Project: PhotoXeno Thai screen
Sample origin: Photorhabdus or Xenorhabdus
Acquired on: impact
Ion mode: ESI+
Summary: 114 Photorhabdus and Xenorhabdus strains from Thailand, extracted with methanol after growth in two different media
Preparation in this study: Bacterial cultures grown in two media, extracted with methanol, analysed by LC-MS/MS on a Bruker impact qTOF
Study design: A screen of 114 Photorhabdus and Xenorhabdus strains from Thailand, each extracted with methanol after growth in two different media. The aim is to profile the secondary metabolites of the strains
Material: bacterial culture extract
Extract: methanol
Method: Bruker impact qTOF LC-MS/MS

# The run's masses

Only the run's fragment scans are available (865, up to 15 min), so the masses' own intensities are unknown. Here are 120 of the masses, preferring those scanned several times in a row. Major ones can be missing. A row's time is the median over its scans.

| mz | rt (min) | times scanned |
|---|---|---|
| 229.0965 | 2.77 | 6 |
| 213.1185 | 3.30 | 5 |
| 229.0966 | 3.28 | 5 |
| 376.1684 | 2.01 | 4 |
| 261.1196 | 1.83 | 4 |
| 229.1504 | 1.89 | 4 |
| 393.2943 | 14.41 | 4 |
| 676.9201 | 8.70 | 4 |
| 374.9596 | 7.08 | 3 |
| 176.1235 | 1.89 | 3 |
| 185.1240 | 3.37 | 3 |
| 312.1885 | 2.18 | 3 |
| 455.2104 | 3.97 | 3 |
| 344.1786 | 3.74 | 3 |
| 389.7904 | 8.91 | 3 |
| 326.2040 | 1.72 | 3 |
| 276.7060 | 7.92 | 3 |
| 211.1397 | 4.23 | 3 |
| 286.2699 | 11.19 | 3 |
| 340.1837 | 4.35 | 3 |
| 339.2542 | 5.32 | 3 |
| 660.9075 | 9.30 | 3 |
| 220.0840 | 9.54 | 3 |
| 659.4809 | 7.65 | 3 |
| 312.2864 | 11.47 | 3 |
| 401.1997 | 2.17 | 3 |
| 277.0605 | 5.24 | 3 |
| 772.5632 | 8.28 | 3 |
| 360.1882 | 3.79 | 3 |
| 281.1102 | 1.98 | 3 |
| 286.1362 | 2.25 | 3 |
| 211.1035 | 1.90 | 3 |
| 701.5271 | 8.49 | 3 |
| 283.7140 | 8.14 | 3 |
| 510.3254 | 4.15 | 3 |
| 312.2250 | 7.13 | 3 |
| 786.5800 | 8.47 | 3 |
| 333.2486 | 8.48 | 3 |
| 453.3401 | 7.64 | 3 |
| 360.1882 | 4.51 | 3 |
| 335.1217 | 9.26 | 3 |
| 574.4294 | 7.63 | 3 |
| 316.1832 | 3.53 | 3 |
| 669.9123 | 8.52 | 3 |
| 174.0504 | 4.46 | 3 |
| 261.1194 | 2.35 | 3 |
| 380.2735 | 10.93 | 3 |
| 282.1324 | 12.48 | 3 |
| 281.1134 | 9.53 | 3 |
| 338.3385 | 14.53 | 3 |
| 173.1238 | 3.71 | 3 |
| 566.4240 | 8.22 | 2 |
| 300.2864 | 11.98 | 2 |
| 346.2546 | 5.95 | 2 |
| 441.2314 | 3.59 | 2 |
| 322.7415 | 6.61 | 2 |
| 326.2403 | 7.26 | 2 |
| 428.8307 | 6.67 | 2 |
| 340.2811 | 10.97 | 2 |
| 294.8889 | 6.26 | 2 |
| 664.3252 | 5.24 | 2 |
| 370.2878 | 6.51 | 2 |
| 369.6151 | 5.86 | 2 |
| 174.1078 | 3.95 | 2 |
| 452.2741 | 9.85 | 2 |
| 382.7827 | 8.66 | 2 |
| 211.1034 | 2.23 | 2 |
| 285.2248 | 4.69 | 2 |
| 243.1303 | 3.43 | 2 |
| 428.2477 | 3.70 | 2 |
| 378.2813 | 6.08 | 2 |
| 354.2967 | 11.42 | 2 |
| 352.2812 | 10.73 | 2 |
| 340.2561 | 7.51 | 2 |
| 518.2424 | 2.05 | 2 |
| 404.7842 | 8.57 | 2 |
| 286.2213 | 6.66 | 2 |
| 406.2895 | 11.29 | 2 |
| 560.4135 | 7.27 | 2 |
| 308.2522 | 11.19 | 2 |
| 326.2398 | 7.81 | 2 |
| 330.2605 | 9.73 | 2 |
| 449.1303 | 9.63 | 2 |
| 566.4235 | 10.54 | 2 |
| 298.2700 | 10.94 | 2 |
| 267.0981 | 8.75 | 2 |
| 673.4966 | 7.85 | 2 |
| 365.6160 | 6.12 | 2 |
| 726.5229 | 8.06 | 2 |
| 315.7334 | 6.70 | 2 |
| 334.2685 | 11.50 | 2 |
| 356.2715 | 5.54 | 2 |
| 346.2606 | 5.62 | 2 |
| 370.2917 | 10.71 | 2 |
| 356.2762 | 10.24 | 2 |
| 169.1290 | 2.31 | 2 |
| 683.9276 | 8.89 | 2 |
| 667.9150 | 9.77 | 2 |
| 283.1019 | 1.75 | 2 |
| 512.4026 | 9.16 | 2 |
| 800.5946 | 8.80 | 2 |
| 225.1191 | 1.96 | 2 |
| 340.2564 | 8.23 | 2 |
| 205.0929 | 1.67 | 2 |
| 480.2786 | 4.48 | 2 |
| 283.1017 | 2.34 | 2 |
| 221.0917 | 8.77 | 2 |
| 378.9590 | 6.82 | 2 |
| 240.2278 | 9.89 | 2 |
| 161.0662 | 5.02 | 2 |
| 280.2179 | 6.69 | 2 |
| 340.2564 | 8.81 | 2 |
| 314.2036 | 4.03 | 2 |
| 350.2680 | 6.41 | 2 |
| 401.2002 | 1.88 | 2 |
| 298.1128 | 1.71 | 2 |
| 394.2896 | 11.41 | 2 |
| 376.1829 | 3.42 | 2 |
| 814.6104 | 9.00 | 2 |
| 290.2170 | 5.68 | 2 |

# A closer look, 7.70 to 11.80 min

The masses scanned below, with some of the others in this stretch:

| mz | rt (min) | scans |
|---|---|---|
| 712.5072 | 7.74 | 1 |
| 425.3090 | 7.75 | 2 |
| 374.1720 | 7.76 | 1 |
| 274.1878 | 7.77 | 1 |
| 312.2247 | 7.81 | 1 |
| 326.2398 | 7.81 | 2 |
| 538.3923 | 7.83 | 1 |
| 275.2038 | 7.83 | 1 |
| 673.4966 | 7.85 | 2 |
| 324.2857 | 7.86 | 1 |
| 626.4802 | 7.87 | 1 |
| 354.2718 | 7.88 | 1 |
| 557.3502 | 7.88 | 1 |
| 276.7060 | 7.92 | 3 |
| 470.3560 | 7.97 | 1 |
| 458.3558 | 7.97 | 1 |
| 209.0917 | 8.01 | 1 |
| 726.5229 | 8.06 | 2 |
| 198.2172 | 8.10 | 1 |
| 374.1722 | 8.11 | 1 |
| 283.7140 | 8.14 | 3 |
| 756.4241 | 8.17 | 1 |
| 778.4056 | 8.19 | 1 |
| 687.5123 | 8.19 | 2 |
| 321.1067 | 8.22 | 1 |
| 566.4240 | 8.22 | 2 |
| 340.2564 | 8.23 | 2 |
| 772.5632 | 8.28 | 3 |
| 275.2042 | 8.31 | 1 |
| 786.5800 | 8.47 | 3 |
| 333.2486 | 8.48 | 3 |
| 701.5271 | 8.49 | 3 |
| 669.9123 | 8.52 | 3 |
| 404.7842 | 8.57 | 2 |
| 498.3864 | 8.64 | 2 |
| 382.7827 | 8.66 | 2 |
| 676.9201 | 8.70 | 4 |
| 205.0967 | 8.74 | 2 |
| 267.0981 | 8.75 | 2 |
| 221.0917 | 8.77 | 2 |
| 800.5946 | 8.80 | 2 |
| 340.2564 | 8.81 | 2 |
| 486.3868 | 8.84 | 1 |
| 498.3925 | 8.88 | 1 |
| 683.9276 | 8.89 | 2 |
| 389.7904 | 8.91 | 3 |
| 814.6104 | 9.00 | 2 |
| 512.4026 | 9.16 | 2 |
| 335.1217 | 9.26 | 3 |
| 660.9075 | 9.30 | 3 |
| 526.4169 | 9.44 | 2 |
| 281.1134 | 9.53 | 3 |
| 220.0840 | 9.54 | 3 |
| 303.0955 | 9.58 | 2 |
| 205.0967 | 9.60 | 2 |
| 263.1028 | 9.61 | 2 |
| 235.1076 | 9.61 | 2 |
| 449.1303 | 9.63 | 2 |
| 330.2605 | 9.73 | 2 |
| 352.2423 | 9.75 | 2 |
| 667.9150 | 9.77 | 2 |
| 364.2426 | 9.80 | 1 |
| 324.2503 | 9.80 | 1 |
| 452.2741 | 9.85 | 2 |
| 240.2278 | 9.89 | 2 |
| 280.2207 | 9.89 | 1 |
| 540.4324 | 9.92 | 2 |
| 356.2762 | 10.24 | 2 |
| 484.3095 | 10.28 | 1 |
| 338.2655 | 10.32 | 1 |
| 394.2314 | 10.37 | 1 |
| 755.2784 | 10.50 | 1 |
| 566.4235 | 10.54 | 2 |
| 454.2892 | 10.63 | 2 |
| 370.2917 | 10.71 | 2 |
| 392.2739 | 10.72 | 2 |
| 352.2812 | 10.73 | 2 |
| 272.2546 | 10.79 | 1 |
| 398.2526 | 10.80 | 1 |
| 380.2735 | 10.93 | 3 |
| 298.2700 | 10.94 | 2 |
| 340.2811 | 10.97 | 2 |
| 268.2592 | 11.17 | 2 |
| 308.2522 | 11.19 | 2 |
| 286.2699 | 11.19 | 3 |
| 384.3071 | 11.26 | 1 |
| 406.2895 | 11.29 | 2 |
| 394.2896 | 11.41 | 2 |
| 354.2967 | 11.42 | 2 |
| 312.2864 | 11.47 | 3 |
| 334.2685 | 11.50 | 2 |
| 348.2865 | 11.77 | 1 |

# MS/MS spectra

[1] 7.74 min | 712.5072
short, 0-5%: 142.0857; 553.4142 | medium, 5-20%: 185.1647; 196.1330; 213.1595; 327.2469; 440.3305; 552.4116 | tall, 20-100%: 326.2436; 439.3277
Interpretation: [M+H]+ of C39H65N7O5; a weak lead is Rhabdopeptide J, CNC(C(=O)NC(C(=O)N(C)C(C(=O)N(C)C(C(=O)N(C)C(C(=O)NCCc1c[nH]c2ccccc12)C(C)C)C(C)C)C(C)C)C(C)C)C(C)C or something close to it. Confidence 0.51. Class: Carboxylic acids and derivatives.
Possible structures for C39H65N7O5 [M+H]+ (probability):
  Rhabdopeptide J, CNC(C(=O)NC(C(=O)N(C)C(C(=O)N(C)C(C(=O)N(C)C(C(=O)NCCc1c[nH]c2ccccc12)C(C)C)C(C)C)C(C)C)C(C)C)C(C)C, p=0.37
  CC(C)C(N)C(=O)N(C)C(C(=O)N(C)C(C(=O)N(C)C(C(=O)N(C)C(C(=O)NCCc1c[nH]c2ccccc12)C(C)C)C(C)C)C(C)C)C(C)C (in silico), p=0.03
  not listed, p=0.60
Annotated peaks:
  142.0857 C7H12NO2+
  185.1647 C10H21N2O+
  196.1330 C11H18NO2+
  213.1595 C11H21N2O2+

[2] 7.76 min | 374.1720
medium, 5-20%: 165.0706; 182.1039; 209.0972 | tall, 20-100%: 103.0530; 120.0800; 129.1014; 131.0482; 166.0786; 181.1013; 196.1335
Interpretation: Tentative formulas, best first: C16H28N3O5S+, score 0.43; C19H24N3O5+, score 0.17.

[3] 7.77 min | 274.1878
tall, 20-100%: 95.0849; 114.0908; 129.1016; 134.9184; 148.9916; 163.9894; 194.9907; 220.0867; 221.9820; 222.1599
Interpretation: Unassigned.

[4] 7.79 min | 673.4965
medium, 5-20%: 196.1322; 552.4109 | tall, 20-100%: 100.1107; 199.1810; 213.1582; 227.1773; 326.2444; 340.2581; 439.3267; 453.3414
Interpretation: Ion C37H65N6O5+, likely [M+H]+ of C37H64N6O5; structure open. Confidence 0.79. Class: Carboxylic acids and derivatives.
Possible structures for C37H64N6O5 [M+H]+ (probability):
  CNC(C(=O)NC(C(=O)N(C)C(C(=O)N(C)C(C(=O)N(C)C(C(=O)NCCc1ccccc1)C(C)C)C(C)C)C(C)C)C(C)C)C(C)C, p=0.14
  CC(C)C(NC(=O)C(C(C)C)N(C)C)C(=O)N(C)C(C(=O)NC(C(=O)N(C)C(C(=O)NCCc1ccccc1)C(C)C)C(C)C)C(C)C (in silico), p=0.04
  not listed, p=0.82
Annotated peaks:
  100.1107 C6H14N+
  196.1322 C11H18NO2+
  199.1810 C11H23N2O+
  213.1582 C11H21N2O2+
  227.1773 C17H23+

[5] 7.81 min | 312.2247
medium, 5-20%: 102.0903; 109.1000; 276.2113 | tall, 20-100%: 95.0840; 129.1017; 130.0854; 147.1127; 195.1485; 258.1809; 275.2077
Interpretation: No annotation.

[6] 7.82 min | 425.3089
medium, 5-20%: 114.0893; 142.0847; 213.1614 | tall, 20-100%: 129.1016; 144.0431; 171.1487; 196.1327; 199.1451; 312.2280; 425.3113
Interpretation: Tentative formulas, best first: C22H41N4O4+, score 0.08.

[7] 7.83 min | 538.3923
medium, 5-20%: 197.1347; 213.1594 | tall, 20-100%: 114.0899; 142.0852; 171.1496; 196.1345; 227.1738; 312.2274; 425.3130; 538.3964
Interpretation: Ion formula probably C28H52N5O5+. Confidence 0.61.
Annotated peaks:
  114.0899 C6H12NO+
  142.0852 C7H12NO2+
  171.1496 C9H19N2O+
  213.1594 C11H21N2O2+
  227.1738 C12H23N2O2+
  312.2274 C16H30N3O3+
  538.3964 precursor

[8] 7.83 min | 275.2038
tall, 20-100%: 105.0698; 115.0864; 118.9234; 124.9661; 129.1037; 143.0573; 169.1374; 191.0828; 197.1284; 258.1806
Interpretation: Unassigned.

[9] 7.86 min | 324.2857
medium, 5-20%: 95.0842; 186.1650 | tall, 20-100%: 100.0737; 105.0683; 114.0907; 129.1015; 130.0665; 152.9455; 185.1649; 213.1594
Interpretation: Not annotated.

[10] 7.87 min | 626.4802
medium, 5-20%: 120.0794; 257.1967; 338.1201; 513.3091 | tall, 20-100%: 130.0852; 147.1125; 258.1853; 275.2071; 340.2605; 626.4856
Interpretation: Ion formula probably C33H64N5O6+. A better scan would help confirm this. Confidence 0.67.
Annotated peaks:
  120.0794 C8H10N+
  130.0852 C6H12NO2+
  147.1125 C6H15N2O2+
  258.1853 C17H24NO+
  626.4856 precursor

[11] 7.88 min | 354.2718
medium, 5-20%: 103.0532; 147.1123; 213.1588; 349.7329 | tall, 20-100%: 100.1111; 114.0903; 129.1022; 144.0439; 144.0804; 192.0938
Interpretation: Fragments with one fitting formula: 100.1111 C6H14N+. Tentative formulas, best first: C19H36N3O3+, score 0.22.

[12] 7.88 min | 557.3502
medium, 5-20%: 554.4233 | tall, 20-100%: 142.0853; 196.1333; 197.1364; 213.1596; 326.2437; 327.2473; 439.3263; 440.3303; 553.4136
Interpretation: Ion formula probably C27H49N4O8+. A better scan would help confirm this. Confidence 0.71.
Annotated peaks:
  142.0853 C7H12NO2+
  196.1333 C11H18NO2+
  197.1364 C9H17N4O+
  213.1596 C11H21N2O2+
  326.2437 C17H32N3O3+
  327.2473 C19H35O4+

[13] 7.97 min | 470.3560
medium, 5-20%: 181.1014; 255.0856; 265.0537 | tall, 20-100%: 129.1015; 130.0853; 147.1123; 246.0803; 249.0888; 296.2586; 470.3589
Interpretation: Ion C25H48N3O5+, likely [M+H]+ of C25H47N3O5; structure open.

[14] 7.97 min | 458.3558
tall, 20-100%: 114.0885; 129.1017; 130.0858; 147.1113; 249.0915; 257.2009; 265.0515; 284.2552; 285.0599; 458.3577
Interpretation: Ion C24H48N3O5+, likely [M+H]+ of C24H47N3O5; structure open. A better scan would help confirm this. Confidence 0.90.
Possible structures for C24H47N3O5 [M+H]+ (probability):
  CCCCCCCCCC(O)CC(=O)NC(C(=O)NC(CCCCN)C(=O)O)C(C)CC (in silico), p=0.08
  CCCCCCCCCC(O)CC(=O)NC(CC(C)C)C(=O)NC(CCCCN)C(=O)O (in silico), p=0.06
  not listed, p=0.86
Annotated peaks:
  130.0858 C6H12NO2+
  147.1113 C6H15N2O2+
  284.2552 C17H34NO2+
  458.3577 precursor

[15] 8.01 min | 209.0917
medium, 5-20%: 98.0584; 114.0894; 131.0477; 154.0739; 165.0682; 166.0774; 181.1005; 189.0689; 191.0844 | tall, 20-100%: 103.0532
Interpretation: Tentative formulas, best first: C10H13N2O3+, score 0.86. If right, neutral C10H12N2O3, [M+H]+. If C10H13N2O3+: assigned product ions: 131.0477 C9H7O+, 103.0532 C8H7+, 98.0584 C5H8NO+.

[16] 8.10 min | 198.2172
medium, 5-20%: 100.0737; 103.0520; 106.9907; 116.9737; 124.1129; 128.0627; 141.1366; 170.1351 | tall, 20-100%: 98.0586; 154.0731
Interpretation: Unknown.

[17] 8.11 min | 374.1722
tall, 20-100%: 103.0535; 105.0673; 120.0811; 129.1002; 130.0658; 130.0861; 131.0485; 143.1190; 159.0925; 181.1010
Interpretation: Tentative formulas, best first: C16H28N3O5S+, score 0.09.

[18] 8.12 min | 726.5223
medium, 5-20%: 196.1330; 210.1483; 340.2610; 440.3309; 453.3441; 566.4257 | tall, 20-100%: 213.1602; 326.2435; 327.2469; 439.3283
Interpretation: Ion C40H68N7O5+, likely [M+H]+ of C40H67N7O5; structure open. Confidence 0.73.
Annotated peaks:
  196.1330 C11H18NO2+
  210.1483 C12H20NO2+

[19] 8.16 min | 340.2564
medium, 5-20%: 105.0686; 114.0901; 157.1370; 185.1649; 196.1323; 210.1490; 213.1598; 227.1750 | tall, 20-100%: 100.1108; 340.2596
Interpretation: Fragments with one fitting formula: 100.1108 C6H14N+. Tentative formulas, best first: C18H34N3O3+, score 0.24.

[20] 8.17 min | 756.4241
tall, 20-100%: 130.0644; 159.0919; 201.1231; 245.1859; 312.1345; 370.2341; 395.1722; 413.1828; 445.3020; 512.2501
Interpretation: [M+H]+ of C38H57N7O9; a weak lead is CCC(C)C1NC(=O)C(C(C)C)NC(=O)C(C(C)O)NC(=O)C(Cc2c[nH]c3ccccc23)NC(=O)C(NC(C)=O)C(C)OC(=O)C(CC(C)C)NC1=O or something close to it. Confidence 0.52. Class: Peptidomimetics.
Possible structures for C38H57N7O9 [M+H]+ (probability):
  CCC(C)C1NC(=O)C(C(C)C)NC(=O)C(C(C)O)NC(=O)C(Cc2c[nH]c3ccccc23)NC(=O)C(NC(C)=O)C(C)OC(=O)C(CC(C)C)NC1=O, p=0.38
  not listed, p=0.62
Annotated peaks:
  130.0644 C9H8N+
  159.0919 C10H11N2+
  201.1231 C9H17N2O3+
  512.2501 C26H34N5O6+

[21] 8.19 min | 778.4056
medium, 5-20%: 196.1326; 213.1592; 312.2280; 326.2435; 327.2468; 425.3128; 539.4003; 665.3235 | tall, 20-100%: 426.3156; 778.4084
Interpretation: Elutes with scan 20, and the two masses fit one molecule, C38H57N7O9, as [M+H]+ there and [M+Na]+ here. [M+Na]+ of C38H57N7O9; a weak lead is CCC(C)C1NC(=O)C(C(C)C)NC(=O)C(C(C)O)NC(=O)C(Cc2c[nH]c3ccccc23)NC(=O)C(NC(C)=O)C(C)OC(=O)C(CC(C)C)NC1=O or something close to it. Confidence 0.51. Class: Peptidomimetics. Another ion of the same compound would help confirm this.
Annotated peaks:
  196.1326 C11H18NO2+
  778.4084 precursor

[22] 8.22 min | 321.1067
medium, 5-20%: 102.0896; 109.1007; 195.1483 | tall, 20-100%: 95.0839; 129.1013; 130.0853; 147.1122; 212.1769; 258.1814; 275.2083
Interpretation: No confident match or formula.

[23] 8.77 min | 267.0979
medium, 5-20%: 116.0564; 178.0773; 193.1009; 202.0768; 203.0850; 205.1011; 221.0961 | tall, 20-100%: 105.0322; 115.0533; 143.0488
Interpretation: Formula only (level 4): ion C17H15O3+; adduct uncertain.
Annotated peaks:
  105.0322 C7H5O+
  115.0533 C9H7+
  143.0488 C10H7O+
  193.1009 C15H13+
  203.0850 C16H11+
  205.1011 C16H13+
  221.0961 C16H13O+

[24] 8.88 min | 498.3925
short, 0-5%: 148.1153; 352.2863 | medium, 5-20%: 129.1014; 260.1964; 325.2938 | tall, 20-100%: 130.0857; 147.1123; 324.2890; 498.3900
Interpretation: Ion C27H52N3O5+, likely [M+H]+ of C27H51N3O5; structure open. Confidence 0.81.
Annotated peaks:
  130.0857 C6H12NO2+
  147.1123 C6H15N2O2+
  324.2890 C20H38NO2+
  498.3900 precursor

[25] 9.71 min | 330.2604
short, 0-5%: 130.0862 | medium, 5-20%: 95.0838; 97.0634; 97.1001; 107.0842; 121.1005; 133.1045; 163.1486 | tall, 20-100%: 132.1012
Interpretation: Level 3: related to the [M+H]+ ion of 3-hydroxy-C12 homoserine lactone, CCCCCCCCCC(O)CC(=O)NC1CCOC1=O, with +C2H6 (+30.0470 Da). Likely C18H35NO4, observed as [M+H]+. The formula is firmer than the structure.
Annotated peaks:
  95.0838 C7H11+
  97.0634 C6H9O+
  97.1001 C7H13+
  107.0842 C8H11+
  121.1005 C9H13+
  132.1012 C6H14NO2+
  163.1486 C12H19+

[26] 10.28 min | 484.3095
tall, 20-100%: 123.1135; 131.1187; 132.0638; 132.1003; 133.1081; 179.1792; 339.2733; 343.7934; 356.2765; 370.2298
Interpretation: Fragments with one fitting formula: 132.0638 C5H10NO3+, 131.1187 C6H15N2O+.

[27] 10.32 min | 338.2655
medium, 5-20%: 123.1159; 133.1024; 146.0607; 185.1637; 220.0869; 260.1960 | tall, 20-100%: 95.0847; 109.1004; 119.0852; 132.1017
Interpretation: The ion is C20H36NO3+. Confidence 0.97.
Annotated peaks:
  95.0847 C7H11+
  109.1004 C8H13+
  119.0852 C9H11+
  123.1159 C9H15+
  132.1017 C6H14NO2+
  146.0607 C9H8NO+

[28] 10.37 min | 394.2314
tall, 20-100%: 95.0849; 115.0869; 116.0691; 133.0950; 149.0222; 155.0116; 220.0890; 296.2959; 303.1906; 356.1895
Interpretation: Ion formula probably C20H37KNO4+. Another ion of the same compound would help confirm this. Much of the strong signal is not assigned to this ion.

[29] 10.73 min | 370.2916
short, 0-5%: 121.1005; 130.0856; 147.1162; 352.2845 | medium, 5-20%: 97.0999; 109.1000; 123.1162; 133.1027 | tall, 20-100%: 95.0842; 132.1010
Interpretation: Ion formula probably C21H40NO4+. Confidence 0.80. Class: Carboxylic acids and derivatives.
Annotated peaks:
  95.0842 C7H11+
  97.0999 C7H13+
  109.1000 C8H13+
  121.1005 C9H13+
  123.1162 C9H15+
  130.0856 C6H12NO2+
  132.1010 C6H14NO2+
  147.1162 C11H15+
  352.2845 C21H38NO3+

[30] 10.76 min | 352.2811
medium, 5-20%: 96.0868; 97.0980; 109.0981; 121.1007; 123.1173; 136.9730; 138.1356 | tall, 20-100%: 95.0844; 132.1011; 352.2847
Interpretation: The ion is C21H38NO3+. Confidence 0.94.
Annotated peaks:
  95.0844 C7H11+
  121.1007 C9H13+
  123.1173 C9H15+
  132.1011 C6H14NO2+
  352.2847 precursor

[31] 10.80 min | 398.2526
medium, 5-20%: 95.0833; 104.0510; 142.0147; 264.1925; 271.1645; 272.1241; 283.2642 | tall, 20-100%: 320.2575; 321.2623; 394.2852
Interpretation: Tentative formulas, best first: C21H36NO6+, score 0.19.

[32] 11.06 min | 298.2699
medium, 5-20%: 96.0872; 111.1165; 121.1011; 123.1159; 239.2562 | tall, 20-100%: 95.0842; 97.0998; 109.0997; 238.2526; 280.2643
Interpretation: The ion is C18H36NO2+. Confidence 1.00.
Possible structures for C18H35NO2 [M+H]+ (probability):
  CC(=O)NCCCCCCCC=CCCCCCCCO (in silico), p=0.12
  C=CCCCCCCCCCCCC(O)C(C)NC(C)=O (in silico), p=0.03
  not listed, p=0.85
Annotated peaks:
  95.0842 C7H11+
  97.0998 C7H13+
  109.0997 C8H13+
  111.1165 C8H15+
  121.1011 C9H13+
  123.1159 C9H15+
  238.2526 C16H32N+
  280.2643 C18H34NO+

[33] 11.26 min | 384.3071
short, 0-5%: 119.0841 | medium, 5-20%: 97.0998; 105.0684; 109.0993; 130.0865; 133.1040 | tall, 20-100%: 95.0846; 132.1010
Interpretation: Ion formula probably C22H42NO4+. Confidence 0.89. Class: Carboxylic acids and derivatives.
Annotated peaks:
  95.0846 C7H11+
  97.0998 C7H13+
  105.0684 C8H9+
  109.0993 C8H13+
  119.0841 C9H11+
  130.0865 C6H12NO2+
  132.1010 C6H14NO2+

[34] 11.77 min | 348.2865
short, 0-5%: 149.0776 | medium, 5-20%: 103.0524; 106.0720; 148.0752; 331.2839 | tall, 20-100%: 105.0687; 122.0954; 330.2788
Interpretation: C22H37NO2, [M+H]+: 3-hydroxytetradecanoyl phenethylamine or an isomer (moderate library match). CCCCCCCCCCCC(O)CC(=O)NCCc1ccccc1 The spectrum does not place double bonds or branches.
Annotated peaks:
  105.0687 C8H9+
  122.0954 C8H12N+
  148.0752 C9H10NO+
  330.2788 C22H36NO+

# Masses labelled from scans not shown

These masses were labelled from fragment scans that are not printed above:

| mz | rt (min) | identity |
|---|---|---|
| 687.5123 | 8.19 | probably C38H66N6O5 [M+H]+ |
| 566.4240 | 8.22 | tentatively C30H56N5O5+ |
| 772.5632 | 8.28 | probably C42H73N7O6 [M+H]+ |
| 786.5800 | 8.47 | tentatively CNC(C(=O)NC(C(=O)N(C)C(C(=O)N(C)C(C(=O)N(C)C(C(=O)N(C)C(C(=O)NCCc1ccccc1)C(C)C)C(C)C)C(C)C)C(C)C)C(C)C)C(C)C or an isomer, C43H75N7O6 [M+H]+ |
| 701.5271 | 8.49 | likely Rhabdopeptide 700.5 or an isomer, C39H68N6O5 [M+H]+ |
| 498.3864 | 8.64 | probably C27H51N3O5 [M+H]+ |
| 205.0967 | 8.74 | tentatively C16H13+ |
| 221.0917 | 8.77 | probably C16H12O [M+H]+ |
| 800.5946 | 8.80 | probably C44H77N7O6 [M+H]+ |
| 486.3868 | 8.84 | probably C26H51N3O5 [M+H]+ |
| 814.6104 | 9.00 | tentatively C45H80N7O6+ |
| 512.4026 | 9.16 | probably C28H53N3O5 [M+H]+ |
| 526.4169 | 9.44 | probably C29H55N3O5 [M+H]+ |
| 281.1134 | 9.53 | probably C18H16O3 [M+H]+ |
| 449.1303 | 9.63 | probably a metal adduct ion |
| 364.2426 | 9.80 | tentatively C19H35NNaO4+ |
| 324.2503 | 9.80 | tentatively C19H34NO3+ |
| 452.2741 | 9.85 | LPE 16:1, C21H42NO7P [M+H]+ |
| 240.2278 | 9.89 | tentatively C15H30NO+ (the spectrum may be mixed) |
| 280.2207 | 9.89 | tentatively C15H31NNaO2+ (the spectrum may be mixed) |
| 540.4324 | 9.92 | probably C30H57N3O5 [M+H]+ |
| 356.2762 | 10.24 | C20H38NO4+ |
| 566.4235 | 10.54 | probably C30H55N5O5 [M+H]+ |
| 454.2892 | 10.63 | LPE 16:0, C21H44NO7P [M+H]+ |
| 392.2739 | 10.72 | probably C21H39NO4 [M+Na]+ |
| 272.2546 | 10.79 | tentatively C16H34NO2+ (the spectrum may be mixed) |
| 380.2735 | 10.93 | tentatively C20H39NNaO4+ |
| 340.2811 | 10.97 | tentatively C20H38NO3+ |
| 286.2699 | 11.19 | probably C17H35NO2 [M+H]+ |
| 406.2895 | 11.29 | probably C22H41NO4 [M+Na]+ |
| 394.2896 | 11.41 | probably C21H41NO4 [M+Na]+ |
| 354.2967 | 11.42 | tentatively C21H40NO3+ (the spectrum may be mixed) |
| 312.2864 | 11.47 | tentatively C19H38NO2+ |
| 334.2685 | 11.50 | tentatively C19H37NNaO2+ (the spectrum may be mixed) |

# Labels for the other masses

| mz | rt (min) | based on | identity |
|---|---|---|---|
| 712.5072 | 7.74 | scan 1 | tentatively Rhabdopeptide J or an isomer, C39H65N7O5 [M+H]+ |
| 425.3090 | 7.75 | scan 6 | unlabelled |
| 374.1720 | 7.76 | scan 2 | unlabelled |
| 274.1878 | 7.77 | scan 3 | unlabelled |
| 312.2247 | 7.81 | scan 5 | unlabelled |
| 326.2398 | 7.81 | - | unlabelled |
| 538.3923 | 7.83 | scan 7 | tentatively C28H52N5O5+ |
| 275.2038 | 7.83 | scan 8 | unlabelled |
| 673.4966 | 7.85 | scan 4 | probably C37H64N6O5 [M+H]+ |
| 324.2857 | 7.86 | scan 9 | unlabelled |
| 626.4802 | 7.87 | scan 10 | tentatively C33H64N5O6+ |
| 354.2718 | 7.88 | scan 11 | unlabelled |
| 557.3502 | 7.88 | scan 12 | tentatively C27H49N4O8+ |
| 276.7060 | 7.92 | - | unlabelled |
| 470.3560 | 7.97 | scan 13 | probably C25H47N3O5 [M+H]+ |
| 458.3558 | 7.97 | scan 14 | probably C24H47N3O5 [M+H]+ |
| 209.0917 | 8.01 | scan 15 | unlabelled |
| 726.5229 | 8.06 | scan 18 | probably C40H67N7O5 [M+H]+ |
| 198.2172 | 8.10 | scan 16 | unlabelled |
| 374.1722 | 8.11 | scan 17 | unlabelled |
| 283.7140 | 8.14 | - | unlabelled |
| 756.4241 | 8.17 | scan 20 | tentatively CCC(C)C1NC(=O)C(C(C)C)NC(=O)C(C(C)O)NC(=O)C(Cc2c[nH]c3ccccc23)NC(=O)C(NC(C)=O)C(C)OC(=O)C(CC(C)C)NC1=O or an isomer, C38H57N7O9 [M+H]+ |
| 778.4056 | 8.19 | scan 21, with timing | probably [M+Na]+ of the molecule that gives 756.4241 (C38H57N7O9) |
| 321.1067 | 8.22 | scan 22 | unlabelled |
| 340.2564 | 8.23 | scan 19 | unlabelled |
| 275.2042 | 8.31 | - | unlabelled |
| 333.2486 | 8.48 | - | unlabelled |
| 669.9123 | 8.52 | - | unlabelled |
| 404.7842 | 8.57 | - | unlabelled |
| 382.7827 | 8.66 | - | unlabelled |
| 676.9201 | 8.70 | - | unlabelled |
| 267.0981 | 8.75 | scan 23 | C17H15O3+ |
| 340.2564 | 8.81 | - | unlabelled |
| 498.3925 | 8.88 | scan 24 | probably C27H51N3O5 [M+H]+ |
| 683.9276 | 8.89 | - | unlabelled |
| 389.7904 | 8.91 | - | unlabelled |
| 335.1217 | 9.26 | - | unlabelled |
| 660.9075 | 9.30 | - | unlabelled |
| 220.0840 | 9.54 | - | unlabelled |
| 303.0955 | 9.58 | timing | probably [M+Na]+ of the molecule that gives 281.1134 (C18H16O3) |
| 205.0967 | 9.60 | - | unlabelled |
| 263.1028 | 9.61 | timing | probably [M+H-H2O]+ of the molecule that gives 281.1134 (C18H16O3) |
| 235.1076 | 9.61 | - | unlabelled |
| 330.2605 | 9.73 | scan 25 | probably C18H35NO4 [M+H]+ |
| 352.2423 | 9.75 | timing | probably [M+Na]+ of the molecule that gives 330.2605 (C18H35NO4) |
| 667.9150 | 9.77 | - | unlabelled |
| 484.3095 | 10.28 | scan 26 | unlabelled |
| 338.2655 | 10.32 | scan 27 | C20H36NO3+ |
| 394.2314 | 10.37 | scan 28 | tentatively C20H37KNO4+ (the spectrum may be mixed) |
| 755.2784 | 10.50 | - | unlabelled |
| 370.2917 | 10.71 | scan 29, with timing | probably [M+H]+ of the molecule that gives 392.2739 (C21H39NO4) |
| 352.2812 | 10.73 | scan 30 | C21H38NO3+ |
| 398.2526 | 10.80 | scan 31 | unlabelled |
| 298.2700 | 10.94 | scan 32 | C18H36NO2+ |
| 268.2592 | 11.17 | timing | probably [M+H-H2O]+ of the molecule that gives 286.2699 (C17H35NO2) |
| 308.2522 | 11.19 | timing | probably [M+Na]+ of the molecule that gives 286.2699 (C17H35NO2) |
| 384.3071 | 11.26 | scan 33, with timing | probably [M+H]+ of the molecule that gives 406.2895 (C22H41NO4) |
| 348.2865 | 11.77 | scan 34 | tentatively 3-hydroxytetradecanoyl phenethylamine or an isomer, C22H37NO2 [M+H]+ |

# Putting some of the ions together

- At 8.17 min, 2 masses probably come from one molecule, tentatively CCC(C)C1NC(=O)C(C(C)C)NC(=O)C(C(C)O)NC(=O)C(Cc2c[nH]c3ccccc23)NC(=O)C(NC(C)=O)C(C)OC(=O)C(CC(C)C)NC1=O or an isomer (C38H57N7O9): 756.4241 [M+H]+ and 778.4056 [M+Na]+.
- At 9.53 min, 3 masses probably come from one molecule, C18H16O3: 281.1134 [M+H]+, 303.0955 [M+Na]+ and 263.1028 [M+H-H2O]+.
- At 9.73 min, 2 masses probably come from one molecule, C18H35NO4: 330.2605 [M+H]+ and 352.2423 [M+Na]+.
- At 10.72 min, 2 masses probably come from one molecule, C21H39NO4: 392.2739 [M+Na]+ and 370.2917 [M+H]+.
- At 11.19 min, 3 masses probably come from one molecule, C17H35NO2: 286.2699 [M+H]+, 308.2522 [M+Na]+ and 268.2592 [M+H-H2O]+.
- At 11.29 min, 2 masses probably come from one molecule, C22H41NO4: 406.2895 [M+Na]+ and 384.3071 [M+H]+.